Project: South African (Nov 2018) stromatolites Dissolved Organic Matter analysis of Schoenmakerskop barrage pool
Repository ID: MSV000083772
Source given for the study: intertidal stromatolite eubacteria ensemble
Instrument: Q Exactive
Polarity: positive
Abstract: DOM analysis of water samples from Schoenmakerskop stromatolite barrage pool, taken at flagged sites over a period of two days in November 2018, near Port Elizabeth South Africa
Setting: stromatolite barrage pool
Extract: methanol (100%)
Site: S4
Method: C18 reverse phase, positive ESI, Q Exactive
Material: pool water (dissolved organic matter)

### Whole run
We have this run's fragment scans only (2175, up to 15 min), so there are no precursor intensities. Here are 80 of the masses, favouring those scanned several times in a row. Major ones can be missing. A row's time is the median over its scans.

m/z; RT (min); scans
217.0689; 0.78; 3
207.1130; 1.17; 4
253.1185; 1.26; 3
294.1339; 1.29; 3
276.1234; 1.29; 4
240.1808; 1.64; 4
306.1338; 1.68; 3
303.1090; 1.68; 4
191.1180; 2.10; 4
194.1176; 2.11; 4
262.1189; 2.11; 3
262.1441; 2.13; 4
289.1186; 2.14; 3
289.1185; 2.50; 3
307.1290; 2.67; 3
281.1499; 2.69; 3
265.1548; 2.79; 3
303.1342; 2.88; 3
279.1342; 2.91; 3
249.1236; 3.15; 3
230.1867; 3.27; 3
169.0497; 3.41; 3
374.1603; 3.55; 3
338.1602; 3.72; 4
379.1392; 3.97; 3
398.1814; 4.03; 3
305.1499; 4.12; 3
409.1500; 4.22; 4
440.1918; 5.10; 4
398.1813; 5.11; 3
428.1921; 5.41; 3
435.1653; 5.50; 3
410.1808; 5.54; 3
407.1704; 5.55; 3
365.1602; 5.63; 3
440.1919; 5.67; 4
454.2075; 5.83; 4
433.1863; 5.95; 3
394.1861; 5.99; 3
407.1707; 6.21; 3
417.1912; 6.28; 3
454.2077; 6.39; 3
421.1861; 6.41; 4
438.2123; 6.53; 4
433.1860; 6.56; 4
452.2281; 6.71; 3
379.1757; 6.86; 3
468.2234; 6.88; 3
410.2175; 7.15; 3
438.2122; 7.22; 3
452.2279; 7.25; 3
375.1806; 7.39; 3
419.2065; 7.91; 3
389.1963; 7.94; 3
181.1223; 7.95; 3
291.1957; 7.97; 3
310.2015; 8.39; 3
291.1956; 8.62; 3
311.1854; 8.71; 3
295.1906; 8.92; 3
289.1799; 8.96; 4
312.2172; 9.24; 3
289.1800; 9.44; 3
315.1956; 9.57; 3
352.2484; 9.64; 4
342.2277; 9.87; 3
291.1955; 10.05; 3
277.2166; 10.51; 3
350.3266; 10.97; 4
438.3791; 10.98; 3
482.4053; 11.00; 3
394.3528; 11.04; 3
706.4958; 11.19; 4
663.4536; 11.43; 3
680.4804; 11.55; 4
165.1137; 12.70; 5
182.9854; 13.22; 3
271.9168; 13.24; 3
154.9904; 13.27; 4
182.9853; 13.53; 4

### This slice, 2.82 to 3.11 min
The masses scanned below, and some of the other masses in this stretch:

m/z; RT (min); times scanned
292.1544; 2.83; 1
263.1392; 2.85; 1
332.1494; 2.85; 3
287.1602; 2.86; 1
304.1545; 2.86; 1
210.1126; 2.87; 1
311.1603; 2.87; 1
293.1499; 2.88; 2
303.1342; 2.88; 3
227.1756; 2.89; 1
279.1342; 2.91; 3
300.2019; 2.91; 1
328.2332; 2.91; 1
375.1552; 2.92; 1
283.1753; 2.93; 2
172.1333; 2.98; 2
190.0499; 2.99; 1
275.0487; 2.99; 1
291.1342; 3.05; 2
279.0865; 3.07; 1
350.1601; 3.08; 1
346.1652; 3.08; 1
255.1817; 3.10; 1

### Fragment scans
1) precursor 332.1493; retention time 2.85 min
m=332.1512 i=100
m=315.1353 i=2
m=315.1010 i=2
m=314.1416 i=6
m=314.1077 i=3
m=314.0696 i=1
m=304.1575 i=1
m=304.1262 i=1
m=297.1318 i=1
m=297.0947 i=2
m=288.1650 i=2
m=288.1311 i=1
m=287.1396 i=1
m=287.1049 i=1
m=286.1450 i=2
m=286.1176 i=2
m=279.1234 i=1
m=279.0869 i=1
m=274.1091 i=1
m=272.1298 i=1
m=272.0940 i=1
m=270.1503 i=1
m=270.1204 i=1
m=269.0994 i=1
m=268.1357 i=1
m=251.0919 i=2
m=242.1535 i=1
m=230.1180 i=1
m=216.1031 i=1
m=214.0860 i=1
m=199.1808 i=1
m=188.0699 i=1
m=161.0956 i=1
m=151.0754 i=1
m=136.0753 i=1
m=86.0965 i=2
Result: Best ion formula, uncertain: C18H22NO5+.

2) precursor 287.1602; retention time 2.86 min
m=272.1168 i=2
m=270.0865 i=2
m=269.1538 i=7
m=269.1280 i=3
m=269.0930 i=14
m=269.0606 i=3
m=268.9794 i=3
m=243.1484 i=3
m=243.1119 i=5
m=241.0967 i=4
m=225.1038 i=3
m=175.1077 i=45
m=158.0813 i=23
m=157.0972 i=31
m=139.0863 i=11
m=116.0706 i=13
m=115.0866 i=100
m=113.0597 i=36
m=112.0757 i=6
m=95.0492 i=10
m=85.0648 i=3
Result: Ion C13H23N2O5+, likely [M+H]+ of C13H22N2O5; structure open. Estimated probability 0.97.
Chance of each structure for C13H22N2O5 [M+H]+: CC(=O)NC(CCCNC(=O)C=C(C)CCO)C(=O)O (in silico) (0.16) | CC(=O)CCCC(=O)NCCCC(NC(C)=O)C(=O)O (in silico) (0.03) | other (0.81)
Peak assignments: 175.1077: C7H15N2O3+ | 158.0813: C7H12NO3+ | 157.0972: C7H13N2O2+ | 139.0863: C7H11N2O+ | 116.0706: C5H10NO2+ | 115.0866: C5H11N2O+ | 113.0597: C6H9O2+ | 112.0757: C6H10NO+ | 95.0492: C6H7O+

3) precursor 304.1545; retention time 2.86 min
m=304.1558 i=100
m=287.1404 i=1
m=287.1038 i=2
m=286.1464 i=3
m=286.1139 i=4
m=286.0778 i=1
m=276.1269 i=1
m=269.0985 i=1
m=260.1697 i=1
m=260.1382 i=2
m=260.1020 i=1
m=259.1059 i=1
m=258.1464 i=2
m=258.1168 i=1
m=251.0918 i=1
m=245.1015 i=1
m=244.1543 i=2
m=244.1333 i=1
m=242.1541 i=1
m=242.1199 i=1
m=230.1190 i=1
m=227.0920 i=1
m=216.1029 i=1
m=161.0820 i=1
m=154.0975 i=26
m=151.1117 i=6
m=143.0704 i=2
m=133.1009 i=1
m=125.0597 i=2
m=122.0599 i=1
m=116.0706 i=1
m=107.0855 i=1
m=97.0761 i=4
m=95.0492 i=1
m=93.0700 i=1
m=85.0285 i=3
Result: Small ions: 154.0975 C7H12N3O+, 151.1117 C10H15O+, 143.0704 C7H11O3+, 125.0597 C7H9O2+, 97.0761 C5H9N2+, 85.0285 C4H5O2+.

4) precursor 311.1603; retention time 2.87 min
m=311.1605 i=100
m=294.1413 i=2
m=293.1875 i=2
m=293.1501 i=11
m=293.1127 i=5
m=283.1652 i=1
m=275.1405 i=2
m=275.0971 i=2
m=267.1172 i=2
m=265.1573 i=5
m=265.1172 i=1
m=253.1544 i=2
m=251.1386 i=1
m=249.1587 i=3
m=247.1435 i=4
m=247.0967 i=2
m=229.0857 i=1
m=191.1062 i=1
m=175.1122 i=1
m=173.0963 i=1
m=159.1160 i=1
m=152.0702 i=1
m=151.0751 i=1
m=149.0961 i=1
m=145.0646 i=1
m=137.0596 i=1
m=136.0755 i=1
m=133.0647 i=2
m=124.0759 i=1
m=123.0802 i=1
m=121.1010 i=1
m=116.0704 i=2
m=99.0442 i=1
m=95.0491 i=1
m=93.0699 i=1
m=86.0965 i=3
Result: Best ion formula, uncertain: C15H23N2O5+. Estimated probability 0.76.
Peak assignments: 311.1605: precursor | 293.1501: C15H21N2O4+ | 283.1652: C14H23N2O4+ | 253.1544: C13H21N2O3+ | 251.1386: C13H19N2O3+ | 247.1435: C14H19N2O2+ | 247.0967: C14H15O4+ | 229.0857: C14H13O3+ | 191.1062: C12H15O2+ | 175.1122: C12H15O+ | 173.0963: C12H13O+ | 159.1160: C12H15+ | 152.0702: C8H10NO2+ | 151.0751: C9H11O2+ | 149.0961: C10H13O+ | 145.0646: C10H9O+ | 137.0596: C8H9O2+ | 136.0755: C8H10NO+ | 133.0647: C9H9O+ | 124.0759: C7H10NO+ | 116.0704: C5H10NO2+ | 99.0442: C5H7O2+ | 95.0491: C6H7O+ | 93.0699: C7H9+ | 86.0965: C5H12N+

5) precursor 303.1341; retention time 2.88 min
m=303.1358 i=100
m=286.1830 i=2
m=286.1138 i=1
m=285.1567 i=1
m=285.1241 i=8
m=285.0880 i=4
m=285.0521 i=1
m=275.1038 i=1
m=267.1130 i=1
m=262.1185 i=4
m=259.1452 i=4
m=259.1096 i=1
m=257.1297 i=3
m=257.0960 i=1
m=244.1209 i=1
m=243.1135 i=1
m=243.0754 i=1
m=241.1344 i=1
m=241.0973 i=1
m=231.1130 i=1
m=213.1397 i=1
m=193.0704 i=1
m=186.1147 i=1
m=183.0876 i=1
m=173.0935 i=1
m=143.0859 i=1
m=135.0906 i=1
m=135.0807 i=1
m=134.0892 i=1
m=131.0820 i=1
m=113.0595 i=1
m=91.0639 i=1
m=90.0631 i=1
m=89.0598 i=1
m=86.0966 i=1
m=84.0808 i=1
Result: Mass differences fit H2O to 285.1241, CO2 to 259.1452, C2H4O2 to 243.1135. Small ions: 143.0859 C11H11+, 131.0820 C5H11N2O2+, 113.0595 C6H9O2+, 89.0598 C4H9O2+, 86.0966 C5H12N+, 84.0808 C5H10N+.

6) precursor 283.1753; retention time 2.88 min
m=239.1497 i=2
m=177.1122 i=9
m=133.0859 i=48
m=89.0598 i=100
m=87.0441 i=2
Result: C12H26O7, seen as [M+H]+. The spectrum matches Hexaethylene glycol, OCCOCCOCCOCCOCCOCCO (MSI level 2).
Peak assignments: 239.1497: C10H23O6+ | 177.1122: C8H17O4+ | 89.0598: C4H9O2+ | 87.0441: C4H7O2+

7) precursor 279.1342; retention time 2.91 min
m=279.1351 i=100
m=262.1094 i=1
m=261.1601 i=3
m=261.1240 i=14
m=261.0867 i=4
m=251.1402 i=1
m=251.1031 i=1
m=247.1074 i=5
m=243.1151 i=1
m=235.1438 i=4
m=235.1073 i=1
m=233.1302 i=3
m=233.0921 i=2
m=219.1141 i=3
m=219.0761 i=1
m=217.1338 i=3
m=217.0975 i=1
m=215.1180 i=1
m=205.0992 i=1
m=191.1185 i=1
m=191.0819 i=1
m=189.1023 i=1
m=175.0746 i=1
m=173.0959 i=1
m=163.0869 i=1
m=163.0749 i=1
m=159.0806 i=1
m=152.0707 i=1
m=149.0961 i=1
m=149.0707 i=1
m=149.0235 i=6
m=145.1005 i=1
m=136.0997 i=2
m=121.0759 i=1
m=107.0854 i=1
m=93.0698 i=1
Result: Ion C14H19N2O4+, likely [M+H]+ of C14H18N2O4; structure open. Estimated probability 0.73.
Peak assignments: 279.1351: precursor | 261.1240: C14H17N2O3+ | 251.1031: C12H15N2O4+ | 247.1074: C13H15N2O3+ | 235.1438: C13H19N2O2+ | 235.1073: C12H15N2O3+ | 233.0921: C12H13N2O3+ | 219.0761: C11H11N2O3+ | 217.1338: C13H17N2O+ | 217.0975: C12H13N2O2+ | 215.1180: C13H15N2O+ | 191.1185: C11H15N2O+ | 191.0819: C10H11N2O2+ | 189.1023: C11H13N2O+ | 175.0746: C11H11O2+ | 173.0959: C12H13O+ | 163.0869: C9H11N2O+ | 163.0749: C10H11O2+ | 159.0806: C11H11O+ | 152.0707: C8H10NO2+ | 149.0961: C10H13O+ | 149.0707: C8H9N2O+ | 149.0235: C8H5O3+ | 145.1005: C11H13+ | 136.0997: C8H12N2+• | 121.0759: C7H9N2+ | 107.0854: C8H11+ | 93.0698: C7H9+

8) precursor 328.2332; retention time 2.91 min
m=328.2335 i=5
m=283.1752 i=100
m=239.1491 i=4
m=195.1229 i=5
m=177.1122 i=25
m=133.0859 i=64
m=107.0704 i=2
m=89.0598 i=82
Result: Tentatively CCOCCOCCOCCOCCOCCOCCO (C14H30O7, [M+NH4]+). Estimated probability 0.63.
Chance of each structure for C14H30O7 [M+NH4]+: CCOCCOCCOCCOCCOCCOCCO (0.63) | other (0.37)
Peak assignments: 328.2335: precursor | 283.1752: C12H27O7+ | 239.1491: C10H23O6+ | 195.1229: C8H19O5+ | 177.1122: C8H17O4+ | 89.0598: C4H9O2+

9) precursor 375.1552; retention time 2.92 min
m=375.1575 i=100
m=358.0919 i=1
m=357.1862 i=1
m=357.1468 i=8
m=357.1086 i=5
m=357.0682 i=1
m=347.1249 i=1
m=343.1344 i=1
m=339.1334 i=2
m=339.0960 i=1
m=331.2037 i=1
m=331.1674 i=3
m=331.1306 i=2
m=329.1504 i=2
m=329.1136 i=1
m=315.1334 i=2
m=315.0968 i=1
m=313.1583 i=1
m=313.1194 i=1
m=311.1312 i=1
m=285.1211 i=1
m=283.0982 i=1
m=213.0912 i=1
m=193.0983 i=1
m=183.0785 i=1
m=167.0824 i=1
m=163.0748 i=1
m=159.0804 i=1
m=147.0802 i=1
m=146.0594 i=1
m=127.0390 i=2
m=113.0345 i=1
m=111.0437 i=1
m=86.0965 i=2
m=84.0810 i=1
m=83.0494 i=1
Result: Mass differences fit 2 H2O to 339.1334, CH2O2 to 329.1504, C2H6O to 329.1136, C2H4O2 to 315.1334. Small ions: 127.0390 C6H7O3+, 113.0345 C4H5N2O2+, 111.0437 C6H7O2+, 86.0965 C5H12N+, 84.0810 C5H10N+, 83.0494 C5H7O+.

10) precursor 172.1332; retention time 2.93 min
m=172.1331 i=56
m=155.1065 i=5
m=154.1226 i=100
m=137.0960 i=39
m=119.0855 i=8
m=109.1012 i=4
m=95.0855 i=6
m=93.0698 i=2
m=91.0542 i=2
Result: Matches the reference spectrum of gabapentin. Formula C9H17NO2, ion [M+H]+, structure NCC1(CC(=O)O)CCCCC1.
Peak assignments: 172.1331: precursor | 155.1065: C9H15O2+ | 154.1226: C9H16NO+ | 137.0960: C9H13O+ | 119.0855: C9H11+ | 109.1012: C8H13+ | 95.0855: C7H11+ | 93.0698: C7H9+ | 91.0542: C7H7+

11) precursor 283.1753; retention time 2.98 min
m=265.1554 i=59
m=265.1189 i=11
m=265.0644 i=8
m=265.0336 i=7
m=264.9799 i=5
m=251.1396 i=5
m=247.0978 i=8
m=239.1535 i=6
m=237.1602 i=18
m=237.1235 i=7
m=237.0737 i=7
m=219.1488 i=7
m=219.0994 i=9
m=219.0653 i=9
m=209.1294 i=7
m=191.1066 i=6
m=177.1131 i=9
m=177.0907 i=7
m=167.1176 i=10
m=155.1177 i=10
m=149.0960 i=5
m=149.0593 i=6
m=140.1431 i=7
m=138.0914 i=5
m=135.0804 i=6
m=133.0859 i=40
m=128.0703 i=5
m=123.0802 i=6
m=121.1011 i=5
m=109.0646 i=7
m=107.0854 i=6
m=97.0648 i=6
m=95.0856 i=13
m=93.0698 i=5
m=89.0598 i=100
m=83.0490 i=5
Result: Small ions: 167.1176 C9H15N2O+, 155.1177 C8H15N2O+, 140.1431 C9H18N+, 138.0914 C8H12NO+, 128.0703 C6H10NO2+, 89.0598 C4H9O2+, 83.0490 C5H7O+.

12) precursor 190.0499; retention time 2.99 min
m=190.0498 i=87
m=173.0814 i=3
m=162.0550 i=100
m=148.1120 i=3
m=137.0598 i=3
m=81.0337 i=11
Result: Tentatively Kynurenic acid, O=C(O)c1cc(=O)c2ccccc2[nH]1 (C10H7NO3, [M+H]+). Estimated probability 0.61.
Chance of each structure for C10H7NO3 [M+H]+: Kynurenic acid, O=C(O)c1cc(=O)c2ccccc2[nH]1 (0.61) | 8-hydroxy-2-quinolinecarboxylic acid, O=C(O)c1ccc2cccc(O)c2n1 (0.06) | other (0.33)
Peak assignments: 190.0498: precursor | 162.0550: C9H8NO2+ | 81.0337: C5H5O+

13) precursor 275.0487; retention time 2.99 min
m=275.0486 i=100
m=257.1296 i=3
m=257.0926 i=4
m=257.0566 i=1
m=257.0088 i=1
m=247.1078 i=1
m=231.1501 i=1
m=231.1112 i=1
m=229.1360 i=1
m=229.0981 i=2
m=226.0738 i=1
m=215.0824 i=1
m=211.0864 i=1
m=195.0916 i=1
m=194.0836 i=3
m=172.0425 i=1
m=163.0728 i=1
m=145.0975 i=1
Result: Ion formula C13H11N2O3S+; adduct and structure open.

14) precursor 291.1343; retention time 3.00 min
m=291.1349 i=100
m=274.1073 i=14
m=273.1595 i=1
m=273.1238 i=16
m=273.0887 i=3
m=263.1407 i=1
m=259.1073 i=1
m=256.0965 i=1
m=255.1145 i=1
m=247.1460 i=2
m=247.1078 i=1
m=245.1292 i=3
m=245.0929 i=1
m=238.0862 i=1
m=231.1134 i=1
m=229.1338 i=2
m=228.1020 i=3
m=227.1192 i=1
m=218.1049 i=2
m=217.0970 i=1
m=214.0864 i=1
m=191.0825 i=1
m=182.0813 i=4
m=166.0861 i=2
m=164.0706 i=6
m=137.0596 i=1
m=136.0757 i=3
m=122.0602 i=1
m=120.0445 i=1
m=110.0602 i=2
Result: Ion formula C15H19N2O4+; adduct and structure open. Estimated probability 0.99.
Peak assignments: 291.1349: precursor | 274.1073: C15H16NO4+ | 273.1238: C15H17N2O3+ | 259.1073: C14H15N2O3+ | 256.0965: C15H14NO3+ | 245.1292: C14H17N2O2+ | 245.0929: C13H13N2O3+ | 231.1134: C13H15N2O2+ | 229.1338: C14H17N2O+ | 228.1020: C14H14NO2+ | 218.1049: C12H14N2O2+• | 214.0864: C13H12NO2+ | 182.0813: C9H12NO3+ | 166.0861: C9H12NO2+ | 164.0706: C9H10NO2+ | 137.0596: C8H9O2+ | 136.0757: C8H10NO+ | 122.0602: C7H8NO+ | 120.0445: C7H6NO+ | 110.0602: C6H8NO+

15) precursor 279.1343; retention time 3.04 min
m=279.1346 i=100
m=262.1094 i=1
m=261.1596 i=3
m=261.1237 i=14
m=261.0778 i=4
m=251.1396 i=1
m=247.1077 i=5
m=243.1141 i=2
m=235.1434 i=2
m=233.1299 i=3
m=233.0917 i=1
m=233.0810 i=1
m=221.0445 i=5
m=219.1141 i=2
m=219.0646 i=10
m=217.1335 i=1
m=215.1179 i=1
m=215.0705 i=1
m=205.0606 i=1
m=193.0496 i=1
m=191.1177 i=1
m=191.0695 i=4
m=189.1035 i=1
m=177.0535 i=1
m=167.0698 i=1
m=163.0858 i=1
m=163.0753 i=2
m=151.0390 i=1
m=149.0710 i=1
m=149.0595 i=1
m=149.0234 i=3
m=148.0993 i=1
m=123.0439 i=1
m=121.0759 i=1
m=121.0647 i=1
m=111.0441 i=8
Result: Ion formula C14H19N2O4+; adduct and structure open. Estimated probability 0.97.
Peak assignments: 279.1346: precursor | 261.1237: C14H17N2O3+ | 251.1396: C13H19N2O3+ | 247.1077: C13H15N2O3+ | 235.1434: C13H19N2O2+ | 233.0917: C12H13N2O3+ | 233.0810: C13H13O4+ | 219.0646: C12H11O4+ | 217.1335: C13H17N2O+ | 215.1179: C13H15N2O+ | 215.0705: C13H11O3+ | 205.0606: C10H9N2O3+ | 193.0496: C10H9O4+ | 191.1177: C11H15N2O+ | 191.0695: C11H11O3+ | 167.0698: C9H11O3+ | 163.0858: C9H11N2O+ | 163.0753: C10H11O2+ | 151.0390: C8H7O3+ | 149.0710: C8H9N2O+ | 149.0595: C9H9O2+ | 149.0234: C8H5O3+ | 123.0439: C7H7O2+ | 121.0759: C7H9N2+ | 121.0647: C8H9O+ | 111.0441: C6H7O2+

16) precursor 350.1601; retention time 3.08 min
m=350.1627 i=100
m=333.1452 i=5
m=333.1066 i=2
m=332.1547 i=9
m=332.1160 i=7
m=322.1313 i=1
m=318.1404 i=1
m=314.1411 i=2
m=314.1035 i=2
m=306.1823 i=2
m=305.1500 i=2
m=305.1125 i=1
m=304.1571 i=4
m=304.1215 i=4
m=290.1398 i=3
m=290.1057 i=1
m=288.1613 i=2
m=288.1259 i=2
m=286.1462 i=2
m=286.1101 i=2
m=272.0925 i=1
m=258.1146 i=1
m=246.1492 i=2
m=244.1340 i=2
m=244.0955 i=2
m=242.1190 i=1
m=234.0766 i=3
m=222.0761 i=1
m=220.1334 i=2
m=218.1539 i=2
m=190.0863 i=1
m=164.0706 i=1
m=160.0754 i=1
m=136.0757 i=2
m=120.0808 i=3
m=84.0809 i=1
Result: Mass differences fit C2H4O2 to 290.1398. Small ions: 136.0757 C8H10NO+, 120.0808 C8H10N+, 84.0809 C5H10N+.

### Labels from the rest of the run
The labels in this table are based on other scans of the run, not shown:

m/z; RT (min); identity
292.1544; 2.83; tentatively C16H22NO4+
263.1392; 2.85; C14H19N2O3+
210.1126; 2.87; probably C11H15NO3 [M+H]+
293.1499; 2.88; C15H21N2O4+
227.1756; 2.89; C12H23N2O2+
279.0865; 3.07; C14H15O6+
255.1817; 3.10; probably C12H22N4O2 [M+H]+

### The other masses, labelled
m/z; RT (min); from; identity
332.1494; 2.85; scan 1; tentatively C18H22NO5+
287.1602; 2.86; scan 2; probably C13H22N2O5 [M+H]+
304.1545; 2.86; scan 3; unlabelled
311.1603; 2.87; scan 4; tentatively C15H23N2O5+
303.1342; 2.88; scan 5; unlabelled
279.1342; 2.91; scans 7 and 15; probably C14H18N2O4 [M+H]+
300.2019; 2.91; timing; probably [M+NH4]+ of the molecule that gives 283.1753 (putatively Hexaethylene glycol), usually a lab contaminant
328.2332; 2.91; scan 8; tentatively CCOCCOCCOCCOCCOCCOCCO, C14H30O7 [M+NH4]+, usually a lab contaminant
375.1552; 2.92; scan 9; unlabelled
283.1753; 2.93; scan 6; putatively Hexaethylene glycol, C12H26O7 [M+H]+, usually a lab contaminant
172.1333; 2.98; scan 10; putatively gabapentin, C9H17NO2 [M+H]+
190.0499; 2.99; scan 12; tentatively Kynurenic acid, C10H7NO3 [M+H]+
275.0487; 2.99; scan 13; probably C13H11N2O3S+
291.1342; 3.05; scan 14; C15H19N2O4+
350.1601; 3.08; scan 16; unlabelled
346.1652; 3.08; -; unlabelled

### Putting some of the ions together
- At 2.93 min, 2 masses probably come from one molecule, putatively Hexaethylene glycol (C12H26O7), usually a lab contaminant: 283.1753 [M+H]+ and 300.2019 [M+NH4]+.